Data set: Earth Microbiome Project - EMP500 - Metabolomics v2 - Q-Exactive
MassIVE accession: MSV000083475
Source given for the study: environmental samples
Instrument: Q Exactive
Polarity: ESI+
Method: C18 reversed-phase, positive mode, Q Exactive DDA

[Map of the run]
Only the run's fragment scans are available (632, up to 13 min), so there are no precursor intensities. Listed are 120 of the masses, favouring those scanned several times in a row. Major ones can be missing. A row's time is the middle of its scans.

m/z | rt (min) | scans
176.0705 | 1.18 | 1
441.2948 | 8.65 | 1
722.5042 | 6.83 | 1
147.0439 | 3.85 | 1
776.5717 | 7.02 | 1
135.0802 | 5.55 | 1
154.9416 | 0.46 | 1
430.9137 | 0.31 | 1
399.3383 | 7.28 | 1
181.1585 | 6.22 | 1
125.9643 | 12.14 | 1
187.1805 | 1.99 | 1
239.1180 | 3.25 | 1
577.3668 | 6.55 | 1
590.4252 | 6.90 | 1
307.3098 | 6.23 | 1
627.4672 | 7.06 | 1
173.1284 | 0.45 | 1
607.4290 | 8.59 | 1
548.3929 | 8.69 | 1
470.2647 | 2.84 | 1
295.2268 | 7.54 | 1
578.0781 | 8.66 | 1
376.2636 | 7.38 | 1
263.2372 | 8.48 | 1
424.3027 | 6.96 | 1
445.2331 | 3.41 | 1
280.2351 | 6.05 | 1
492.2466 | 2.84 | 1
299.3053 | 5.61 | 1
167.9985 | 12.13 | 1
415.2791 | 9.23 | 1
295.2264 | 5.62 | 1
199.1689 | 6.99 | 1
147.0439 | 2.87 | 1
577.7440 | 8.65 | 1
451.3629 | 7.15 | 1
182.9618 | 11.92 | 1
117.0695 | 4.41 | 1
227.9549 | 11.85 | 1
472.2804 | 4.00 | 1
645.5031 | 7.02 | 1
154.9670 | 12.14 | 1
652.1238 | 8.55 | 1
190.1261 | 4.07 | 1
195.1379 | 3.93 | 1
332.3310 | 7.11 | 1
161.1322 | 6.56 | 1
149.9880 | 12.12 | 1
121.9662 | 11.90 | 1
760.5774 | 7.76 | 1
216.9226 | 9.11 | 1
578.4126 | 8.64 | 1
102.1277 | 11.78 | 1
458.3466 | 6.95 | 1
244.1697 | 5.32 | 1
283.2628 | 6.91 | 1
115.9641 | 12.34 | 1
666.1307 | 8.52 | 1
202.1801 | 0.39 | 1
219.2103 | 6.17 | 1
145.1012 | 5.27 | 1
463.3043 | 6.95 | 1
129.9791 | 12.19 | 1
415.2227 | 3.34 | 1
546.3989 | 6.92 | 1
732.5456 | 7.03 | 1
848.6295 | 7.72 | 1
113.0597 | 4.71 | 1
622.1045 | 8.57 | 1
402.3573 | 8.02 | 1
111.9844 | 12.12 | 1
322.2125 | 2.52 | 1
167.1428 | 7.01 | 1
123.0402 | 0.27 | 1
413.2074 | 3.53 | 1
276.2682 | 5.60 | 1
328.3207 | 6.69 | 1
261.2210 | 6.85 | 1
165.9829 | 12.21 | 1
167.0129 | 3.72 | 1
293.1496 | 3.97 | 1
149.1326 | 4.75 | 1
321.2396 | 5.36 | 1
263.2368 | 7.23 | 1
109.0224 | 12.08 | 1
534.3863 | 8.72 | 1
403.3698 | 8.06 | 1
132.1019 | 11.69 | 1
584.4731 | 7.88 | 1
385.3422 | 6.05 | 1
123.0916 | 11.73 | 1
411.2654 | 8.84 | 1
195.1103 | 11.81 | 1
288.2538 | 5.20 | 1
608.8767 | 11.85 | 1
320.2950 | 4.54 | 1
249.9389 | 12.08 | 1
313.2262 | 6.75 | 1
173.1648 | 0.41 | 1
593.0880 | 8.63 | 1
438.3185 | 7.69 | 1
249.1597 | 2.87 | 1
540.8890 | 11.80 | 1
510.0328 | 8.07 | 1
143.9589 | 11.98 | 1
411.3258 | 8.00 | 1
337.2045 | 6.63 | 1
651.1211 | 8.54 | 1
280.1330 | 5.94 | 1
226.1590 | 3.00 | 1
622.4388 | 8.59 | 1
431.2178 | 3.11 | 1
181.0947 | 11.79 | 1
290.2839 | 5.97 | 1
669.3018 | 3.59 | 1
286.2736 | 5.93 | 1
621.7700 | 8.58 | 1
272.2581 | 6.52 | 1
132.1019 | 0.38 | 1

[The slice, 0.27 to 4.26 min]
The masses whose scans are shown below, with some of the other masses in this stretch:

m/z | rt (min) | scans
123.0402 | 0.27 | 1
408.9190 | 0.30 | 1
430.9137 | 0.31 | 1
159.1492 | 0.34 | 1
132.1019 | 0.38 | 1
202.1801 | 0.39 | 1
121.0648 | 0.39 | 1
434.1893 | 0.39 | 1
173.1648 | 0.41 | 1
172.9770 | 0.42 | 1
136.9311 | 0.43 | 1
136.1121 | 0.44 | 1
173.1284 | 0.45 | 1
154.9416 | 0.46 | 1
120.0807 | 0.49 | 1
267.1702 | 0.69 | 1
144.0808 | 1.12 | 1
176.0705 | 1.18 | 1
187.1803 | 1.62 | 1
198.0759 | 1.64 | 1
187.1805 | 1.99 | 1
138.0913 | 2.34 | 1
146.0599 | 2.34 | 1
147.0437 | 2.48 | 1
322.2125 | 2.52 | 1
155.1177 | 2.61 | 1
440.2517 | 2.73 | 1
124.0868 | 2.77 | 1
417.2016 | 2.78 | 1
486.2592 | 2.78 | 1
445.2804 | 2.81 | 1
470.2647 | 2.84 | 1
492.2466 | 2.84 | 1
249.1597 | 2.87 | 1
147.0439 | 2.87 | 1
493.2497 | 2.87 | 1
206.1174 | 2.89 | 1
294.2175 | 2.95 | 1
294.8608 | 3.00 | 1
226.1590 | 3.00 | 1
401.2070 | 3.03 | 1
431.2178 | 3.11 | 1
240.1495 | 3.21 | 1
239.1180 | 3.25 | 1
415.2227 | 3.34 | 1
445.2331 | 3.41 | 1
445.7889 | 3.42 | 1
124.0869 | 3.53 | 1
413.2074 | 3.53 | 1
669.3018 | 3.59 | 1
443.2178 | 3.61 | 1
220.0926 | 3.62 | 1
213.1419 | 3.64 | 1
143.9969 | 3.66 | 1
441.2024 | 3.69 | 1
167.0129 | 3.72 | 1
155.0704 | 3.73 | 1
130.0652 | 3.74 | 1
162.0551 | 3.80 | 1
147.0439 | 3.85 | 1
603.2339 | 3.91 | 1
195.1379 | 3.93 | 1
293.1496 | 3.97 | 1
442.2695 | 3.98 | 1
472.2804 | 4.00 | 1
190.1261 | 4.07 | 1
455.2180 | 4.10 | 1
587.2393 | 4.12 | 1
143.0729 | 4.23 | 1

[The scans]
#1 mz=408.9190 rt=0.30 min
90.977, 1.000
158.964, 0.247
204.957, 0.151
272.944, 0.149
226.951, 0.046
Reads as inorganic or metal-containing ion. Estimated probability 0.80.

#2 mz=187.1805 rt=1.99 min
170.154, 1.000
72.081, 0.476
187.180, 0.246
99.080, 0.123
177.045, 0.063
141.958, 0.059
[M+H]+ of C10H22N2O; a weak lead is putrescine-C6:0, CCCCCC(=O)NCCCCN or something close to it. This structure is predicted, not taken from a compound database. Estimated probability 0.60. Likely class: Carboximidic acids and derivatives.
Fragment ions: m/z 72.081 C4H10N+; m/z 99.080 C6H11O+; m/z 170.154 C10H20NO+; m/z 187.180 C10H23N2O+ precursor

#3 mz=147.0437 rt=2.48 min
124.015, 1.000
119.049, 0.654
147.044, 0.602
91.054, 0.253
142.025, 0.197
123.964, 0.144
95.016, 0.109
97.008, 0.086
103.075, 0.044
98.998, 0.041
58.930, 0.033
Composition C9H7O2+; not identified further.

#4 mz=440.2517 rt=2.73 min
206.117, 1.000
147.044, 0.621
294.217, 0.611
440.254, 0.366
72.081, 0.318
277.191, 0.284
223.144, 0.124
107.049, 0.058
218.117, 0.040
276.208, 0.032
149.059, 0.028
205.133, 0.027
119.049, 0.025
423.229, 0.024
Small ions: 107.049 C7H7O+, 72.081 C4H10N+. Candidate ion formulas, none certain: C19H39ClN3O6+, score 0.13. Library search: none.

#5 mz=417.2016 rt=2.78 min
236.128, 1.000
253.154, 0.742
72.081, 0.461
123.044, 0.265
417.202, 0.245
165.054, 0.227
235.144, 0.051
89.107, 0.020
Likely formula C22H28N2O6 ([M+H]+, ion C22H29N2O6+). Estimated probability 0.99. Likely class: Phenols.
Chance of each structure for C22H28N2O6 [M+H]+: O=C(CCc1ccc(O)c(O)c1)NCCCCNC(=O)CCc1ccc(O)c(O)c1 (in silico) (20%); O=C(CCc1ccc(O)cc1O)NCCCCNC(=O)CCc1ccc(O)cc1O (4%); something else (76%)
Fragment ions: m/z 72.081 C4H10N+; m/z 123.044 C7H7O2+; m/z 165.054 C9H9O3+; m/z 235.144 C13H19N2O2+; m/z 236.128 C13H18NO3+; m/z 253.154 C13H21N2O3+; m/z 417.202 C22H29N2O6+ precursor

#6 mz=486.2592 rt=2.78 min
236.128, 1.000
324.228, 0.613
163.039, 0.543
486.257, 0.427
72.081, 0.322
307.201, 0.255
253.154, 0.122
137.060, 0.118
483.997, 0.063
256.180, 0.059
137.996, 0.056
Likely formula C26H35N3O6 ([M+H]+, ion C26H36N3O6+). Estimated probability 0.95.
Fragment ions: m/z 72.081 C4H10N+; m/z 137.060 C8H9O2+; m/z 163.039 C9H7O3+; m/z 236.128 C13H18NO3+; m/z 253.154 C13H21N2O3+; m/z 256.180 C16H22N3+; m/z 307.201 C17H27N2O3+; m/z 324.228 C17H30N3O3+; m/z 486.257 C26H36N3O6+ precursor

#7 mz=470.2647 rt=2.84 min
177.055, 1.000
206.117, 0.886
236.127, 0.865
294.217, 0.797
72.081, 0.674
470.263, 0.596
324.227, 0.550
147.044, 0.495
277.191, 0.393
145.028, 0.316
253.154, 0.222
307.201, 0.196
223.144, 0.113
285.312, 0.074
Likely formula C26H35N3O5 ([M+H]+, ion C26H36N3O5+). Estimated probability 0.95. Likely class: Cinnamic acids and derivatives.
Fragment ions: m/z 72.081 C4H10N+; m/z 145.028 C9H5O2+; m/z 147.044 C9H7O2+; m/z 177.055 C10H9O3+; m/z 206.117 C12H16NO2+; m/z 223.144 C12H19N2O2+; m/z 236.127 C13H18NO3+; m/z 253.154 C13H21N2O3+; m/z 277.191 C16H25N2O2+; m/z 294.217 C16H28N3O2+; m/z 307.201 C17H27N2O3+; m/z 324.227 C17H30N3O3+; m/z 470.263 C26H36N3O5+ precursor

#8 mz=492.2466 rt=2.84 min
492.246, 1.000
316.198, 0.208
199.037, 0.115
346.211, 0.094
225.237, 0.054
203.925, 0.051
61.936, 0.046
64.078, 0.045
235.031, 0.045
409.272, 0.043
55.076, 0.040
Comes out with scan 7, and the two masses fit one molecule, C26H35N3O5, as [M+H]+ there and [M+Na]+ here. That would make the ion C26H35N3NaO5+.
Fragment ions: m/z 199.037 C10H8NaO3+; m/z 346.211 C17H29N3NaO3+; m/z 492.246 C26H35N3NaO5+ precursor

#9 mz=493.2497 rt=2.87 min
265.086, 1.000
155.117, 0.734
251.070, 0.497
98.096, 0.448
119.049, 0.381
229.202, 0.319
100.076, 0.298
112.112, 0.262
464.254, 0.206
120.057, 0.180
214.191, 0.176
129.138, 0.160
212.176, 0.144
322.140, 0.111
Small ions: 155.117 C8H15N2O+, 129.138 C7H17N2+, 112.112 C7H14N+, 100.076 C5H10NO+, 98.096 C6H12N+. Formula: undetermined. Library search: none.

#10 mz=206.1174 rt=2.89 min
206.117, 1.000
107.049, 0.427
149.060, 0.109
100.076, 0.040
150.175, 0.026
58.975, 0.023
Composition C12H16NO2+; not identified further. Estimated probability 0.99.
Fragment ions: m/z 100.076 C5H10NO+; m/z 107.049 C7H7O+; m/z 149.060 C9H9O2+; m/z 206.117 C12H16NO2+ precursor

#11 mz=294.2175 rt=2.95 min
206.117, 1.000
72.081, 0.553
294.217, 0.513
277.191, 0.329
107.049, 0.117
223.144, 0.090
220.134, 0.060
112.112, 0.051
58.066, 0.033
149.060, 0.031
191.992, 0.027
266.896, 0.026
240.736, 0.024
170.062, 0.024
Likely formula C16H27N3O2 ([M+H]+, ion C16H28N3O2+). Estimated probability 0.99. Likely class: Phenols.
Chance of each structure for C16H27N3O2 [M+H]+: NCCCCNCCCNC(=O)CCc1ccc(O)cc1 (in silico) (19%); NCCCNCCCCNC(=O)CCc1ccc(O)cc1 (in silico) (5%); something else (76%)
Fragment ions: m/z 72.081 C4H10N+; m/z 107.049 C7H7O+; m/z 112.112 C7H14N+; m/z 206.117 C12H16NO2+; m/z 220.134 C13H18NO2+; m/z 223.144 C12H19N2O2+; m/z 277.191 C16H25N2O2+; m/z 294.217 C16H28N3O2+ precursor

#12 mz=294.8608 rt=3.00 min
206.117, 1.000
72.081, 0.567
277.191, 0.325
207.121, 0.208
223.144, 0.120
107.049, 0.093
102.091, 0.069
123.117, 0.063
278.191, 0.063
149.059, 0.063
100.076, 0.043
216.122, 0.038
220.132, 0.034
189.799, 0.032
Small ions: 72.081 C4H10N+. Formula: undetermined. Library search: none.

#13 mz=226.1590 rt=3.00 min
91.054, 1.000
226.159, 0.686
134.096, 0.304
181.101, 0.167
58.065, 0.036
Composition C16H20N+; not identified further. Estimated probability 1.00. Likely class: Benzene and substituted derivatives.
Fragment ions: m/z 91.054 C7H7+; m/z 134.096 C9H12N+; m/z 181.101 C14H13+; m/z 226.159 C16H20N+ precursor

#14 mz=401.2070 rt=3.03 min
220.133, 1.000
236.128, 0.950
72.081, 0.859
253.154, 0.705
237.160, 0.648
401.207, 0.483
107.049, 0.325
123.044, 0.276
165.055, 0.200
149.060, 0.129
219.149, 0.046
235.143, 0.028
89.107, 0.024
Likely formula C22H28N2O5 ([M+H]+, ion C22H29N2O5+). Estimated probability 0.99. Likely class: Phenols.
Chance of each structure for C22H28N2O5 [M+H]+: O=C(CCc1ccc(O)cc1)NCCCCNC(=O)CCc1ccc(O)c(O)c1 (in silico) (21%); something else (79%)
Fragment ions: m/z 72.081 C4H10N+; m/z 107.049 C7H7O+; m/z 123.044 C7H7O2+; m/z 149.060 C9H9O2+; m/z 165.055 C9H9O3+; m/z 219.149 C13H19N2O+; m/z 220.133 C13H18NO2+; m/z 236.128 C13H18NO3+; m/z 237.160 C13H21N2O2+; m/z 253.154 C13H21N2O3+; m/z 401.207 C22H29N2O5+ precursor

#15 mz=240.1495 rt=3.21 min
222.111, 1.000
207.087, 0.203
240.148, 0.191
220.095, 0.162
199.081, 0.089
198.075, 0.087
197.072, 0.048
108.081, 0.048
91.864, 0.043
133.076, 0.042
Tentative composition C15H18N3+. Much of the strong signal is not assigned to this ion.

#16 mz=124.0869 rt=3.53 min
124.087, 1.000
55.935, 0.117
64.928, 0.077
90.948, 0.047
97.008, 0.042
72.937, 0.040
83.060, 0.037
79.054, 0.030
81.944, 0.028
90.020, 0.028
Composition C6H10N3+; not identified further. A better scan would help confirm this.

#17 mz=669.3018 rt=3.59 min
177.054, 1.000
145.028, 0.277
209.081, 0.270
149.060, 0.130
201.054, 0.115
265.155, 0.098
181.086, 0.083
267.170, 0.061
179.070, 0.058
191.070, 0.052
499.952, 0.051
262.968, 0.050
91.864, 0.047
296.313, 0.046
Tentative composition C35H45N2O11+. Estimated probability 0.78.
Fragment ions: m/z 145.028 C9H5O2+; m/z 149.060 C9H9O2+; m/z 177.054 C10H9O3+; m/z 179.070 C10H11O3+; m/z 181.086 C10H13O3+; m/z 191.070 C11H11O3+; m/z 201.054 C12H9O3+; m/z 209.081 C11H13O4+; m/z 265.155 C14H21N2O3+; m/z 267.170 C14H23N2O3+

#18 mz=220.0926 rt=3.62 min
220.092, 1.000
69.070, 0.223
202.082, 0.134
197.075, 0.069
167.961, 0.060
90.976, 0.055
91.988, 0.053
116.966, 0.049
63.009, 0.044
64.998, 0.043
Mass differences fit H2O to 202.082. Formula: undetermined. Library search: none.

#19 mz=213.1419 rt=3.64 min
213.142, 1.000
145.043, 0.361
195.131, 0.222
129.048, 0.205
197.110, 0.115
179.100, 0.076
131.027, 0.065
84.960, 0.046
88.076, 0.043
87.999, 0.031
Mass differences fit H2O to 195.131. Formula: undetermined. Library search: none.

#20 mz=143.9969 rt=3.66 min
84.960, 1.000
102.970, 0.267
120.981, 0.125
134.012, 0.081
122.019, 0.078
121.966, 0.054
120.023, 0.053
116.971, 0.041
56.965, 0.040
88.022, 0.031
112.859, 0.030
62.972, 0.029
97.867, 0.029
Reads as inorganic or metal-containing ion. Estimated probability 0.80.

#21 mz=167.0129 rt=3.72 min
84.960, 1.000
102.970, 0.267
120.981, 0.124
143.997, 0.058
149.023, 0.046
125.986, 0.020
Reads as inorganic or metal-containing ion. Estimated probability 0.80.

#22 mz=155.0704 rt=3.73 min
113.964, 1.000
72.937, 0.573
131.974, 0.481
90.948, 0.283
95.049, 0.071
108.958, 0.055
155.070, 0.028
Composition C8H11O3+; not identified further. Much of the strong signal is not assigned to this ion.

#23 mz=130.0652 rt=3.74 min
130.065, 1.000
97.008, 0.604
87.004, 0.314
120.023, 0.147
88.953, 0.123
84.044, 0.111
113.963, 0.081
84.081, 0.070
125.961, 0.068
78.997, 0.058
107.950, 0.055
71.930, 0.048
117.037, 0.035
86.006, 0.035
Composition C9H8N+; not identified further. A better scan would help confirm this. Much of the strong signal is not assigned to this ion.

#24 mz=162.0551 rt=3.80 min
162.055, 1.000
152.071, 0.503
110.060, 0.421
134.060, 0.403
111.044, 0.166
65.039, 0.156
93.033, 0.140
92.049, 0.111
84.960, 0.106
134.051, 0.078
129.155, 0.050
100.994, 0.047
Composition C9H8NO2+; not identified further.

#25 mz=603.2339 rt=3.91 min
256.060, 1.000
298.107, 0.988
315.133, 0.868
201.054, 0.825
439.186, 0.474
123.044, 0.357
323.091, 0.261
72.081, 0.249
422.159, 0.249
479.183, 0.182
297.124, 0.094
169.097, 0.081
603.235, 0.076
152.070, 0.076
Small ions: 169.097 C8H13N2O2+, 152.070 C8H10NO2+, 123.044 C7H7O2+, 72.081 C4H10N+. Candidate ion formulas, none certain: C33H35N2O9+, score 0.30. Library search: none.

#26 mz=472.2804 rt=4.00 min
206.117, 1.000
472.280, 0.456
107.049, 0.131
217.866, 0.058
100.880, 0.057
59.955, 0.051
Tentative composition C26H38N3O5+. Estimated probability 0.51.
Fragment ions: m/z 107.049 C7H7O+; m/z 206.117 C12H16NO2+; m/z 472.280 C26H38N3O5+ precursor

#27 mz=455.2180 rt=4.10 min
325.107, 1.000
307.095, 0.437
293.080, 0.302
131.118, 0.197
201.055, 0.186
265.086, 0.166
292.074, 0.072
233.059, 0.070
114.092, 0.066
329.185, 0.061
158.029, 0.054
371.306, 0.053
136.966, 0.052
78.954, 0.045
Tentative composition C25H31N2O6+. Estimated probability 0.56.
Chance of each structure for C25H30N2O6 [M+H]+: COc1ccc(-c2c(C)oc3c(CN4CCN(CCO)CC4)c(O)ccc3c2=O)cc1OC (29%); COc1cccc(C=C2Oc3c(CN4CCN(CCO)CC4)c(O)cc(C)c3C2=O)c1OC (12%); COc1ccc(OC)c(-c2c(C)c3ccc(O)c(CN4CCN(CCO)CC4)c3oc2=O)c1 (4%); COc1ccc(C=C2Oc3c(CN4CCN(CCO)CC4)c(O)cc(C)c3C2=O)cc1OC (4%); something else (51%)
Fragment ions: m/z 114.092 C6H12NO+; m/z 131.118 C6H15N2O+; m/z 201.055 C12H9O3+; m/z 233.059 C16H9O2+; m/z 265.086 C17H13O3+; m/z 293.080 C18H13O4+; m/z 325.107 C19H17O5+; m/z 329.185 C19H25N2O3+

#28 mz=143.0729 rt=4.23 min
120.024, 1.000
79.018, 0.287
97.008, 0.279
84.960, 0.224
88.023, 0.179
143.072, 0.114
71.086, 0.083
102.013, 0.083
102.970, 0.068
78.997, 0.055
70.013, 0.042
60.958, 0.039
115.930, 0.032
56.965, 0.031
Formula: undetermined. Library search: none.

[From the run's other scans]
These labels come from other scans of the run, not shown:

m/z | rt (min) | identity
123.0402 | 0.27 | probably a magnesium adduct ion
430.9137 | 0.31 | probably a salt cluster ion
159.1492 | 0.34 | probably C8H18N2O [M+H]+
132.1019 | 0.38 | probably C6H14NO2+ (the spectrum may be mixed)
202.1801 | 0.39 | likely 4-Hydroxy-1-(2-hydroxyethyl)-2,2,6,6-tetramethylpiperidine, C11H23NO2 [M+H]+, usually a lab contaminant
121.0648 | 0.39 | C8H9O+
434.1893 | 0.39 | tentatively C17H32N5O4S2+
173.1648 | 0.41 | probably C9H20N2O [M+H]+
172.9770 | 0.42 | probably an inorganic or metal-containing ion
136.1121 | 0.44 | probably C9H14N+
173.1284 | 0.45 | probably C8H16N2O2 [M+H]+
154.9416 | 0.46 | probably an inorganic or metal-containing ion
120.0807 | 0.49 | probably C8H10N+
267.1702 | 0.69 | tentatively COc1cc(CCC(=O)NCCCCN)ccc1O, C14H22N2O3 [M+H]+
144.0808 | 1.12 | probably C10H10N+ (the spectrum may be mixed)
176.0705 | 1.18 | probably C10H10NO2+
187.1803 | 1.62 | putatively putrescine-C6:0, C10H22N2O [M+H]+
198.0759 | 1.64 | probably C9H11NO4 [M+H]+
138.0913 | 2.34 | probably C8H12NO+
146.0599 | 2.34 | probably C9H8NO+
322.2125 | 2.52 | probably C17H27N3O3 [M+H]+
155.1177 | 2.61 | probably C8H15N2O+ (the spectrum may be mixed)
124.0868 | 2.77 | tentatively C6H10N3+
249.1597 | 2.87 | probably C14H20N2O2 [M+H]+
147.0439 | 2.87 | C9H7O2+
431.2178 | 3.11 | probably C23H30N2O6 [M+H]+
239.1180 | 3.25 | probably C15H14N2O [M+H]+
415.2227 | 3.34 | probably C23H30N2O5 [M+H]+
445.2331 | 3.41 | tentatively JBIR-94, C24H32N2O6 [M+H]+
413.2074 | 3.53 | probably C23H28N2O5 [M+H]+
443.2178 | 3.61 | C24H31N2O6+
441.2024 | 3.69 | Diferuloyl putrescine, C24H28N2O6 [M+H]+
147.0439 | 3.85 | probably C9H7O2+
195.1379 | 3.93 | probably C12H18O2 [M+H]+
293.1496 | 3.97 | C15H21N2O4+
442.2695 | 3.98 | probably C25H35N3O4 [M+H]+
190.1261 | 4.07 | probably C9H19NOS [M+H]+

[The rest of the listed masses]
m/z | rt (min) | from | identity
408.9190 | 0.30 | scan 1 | probably an inorganic or metal-containing ion
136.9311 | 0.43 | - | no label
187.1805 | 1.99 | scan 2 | tentatively putrescine-C6:0 or an isomer, C10H22N2O [M+H]+
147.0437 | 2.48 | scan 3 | probably C9H7O2+
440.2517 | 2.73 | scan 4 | no label
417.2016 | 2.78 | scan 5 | probably C22H28N2O6 [M+H]+
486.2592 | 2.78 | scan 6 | probably C26H35N3O6 [M+H]+
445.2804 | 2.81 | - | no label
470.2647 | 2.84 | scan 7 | probably C26H35N3O5 [M+H]+
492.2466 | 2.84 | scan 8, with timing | probably [M+Na]+ of the molecule that gives 470.2647 (C26H35N3O5)
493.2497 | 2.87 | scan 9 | no label
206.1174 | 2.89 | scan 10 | C12H16NO2+
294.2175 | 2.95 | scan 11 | probably C16H27N3O2 [M+H]+
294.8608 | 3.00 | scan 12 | no label
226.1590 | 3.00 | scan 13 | C16H20N+
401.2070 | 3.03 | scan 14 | probably C22H28N2O5 [M+H]+
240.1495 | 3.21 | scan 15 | tentatively C15H18N3+ (the spectrum may be mixed)
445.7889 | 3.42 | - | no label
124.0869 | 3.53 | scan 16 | probably C6H10N3+
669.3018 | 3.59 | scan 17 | tentatively C35H45N2O11+
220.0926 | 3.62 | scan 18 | no label
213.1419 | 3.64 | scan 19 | no label
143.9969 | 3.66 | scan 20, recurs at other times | probably an inorganic or metal-containing ion (perhaps background, or a peak's tail)
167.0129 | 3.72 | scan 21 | probably an inorganic or metal-containing ion
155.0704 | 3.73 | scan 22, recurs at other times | probably C8H11O3+ (the spectrum may be mixed) (perhaps background, or a peak's tail)
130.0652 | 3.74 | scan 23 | probably C9H8N+ (the spectrum may be mixed)
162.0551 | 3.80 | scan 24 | probably C9H8NO2+
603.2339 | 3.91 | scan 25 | no label
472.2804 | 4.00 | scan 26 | tentatively C26H38N3O5+
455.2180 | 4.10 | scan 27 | tentatively C25H31N2O6+
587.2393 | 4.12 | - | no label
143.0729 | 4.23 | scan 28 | no label

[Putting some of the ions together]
- At 2.84 min, 2 masses probably come from one molecule, C26H35N3O5: 470.2647 [M+H]+ and 492.2466 [M+Na]+.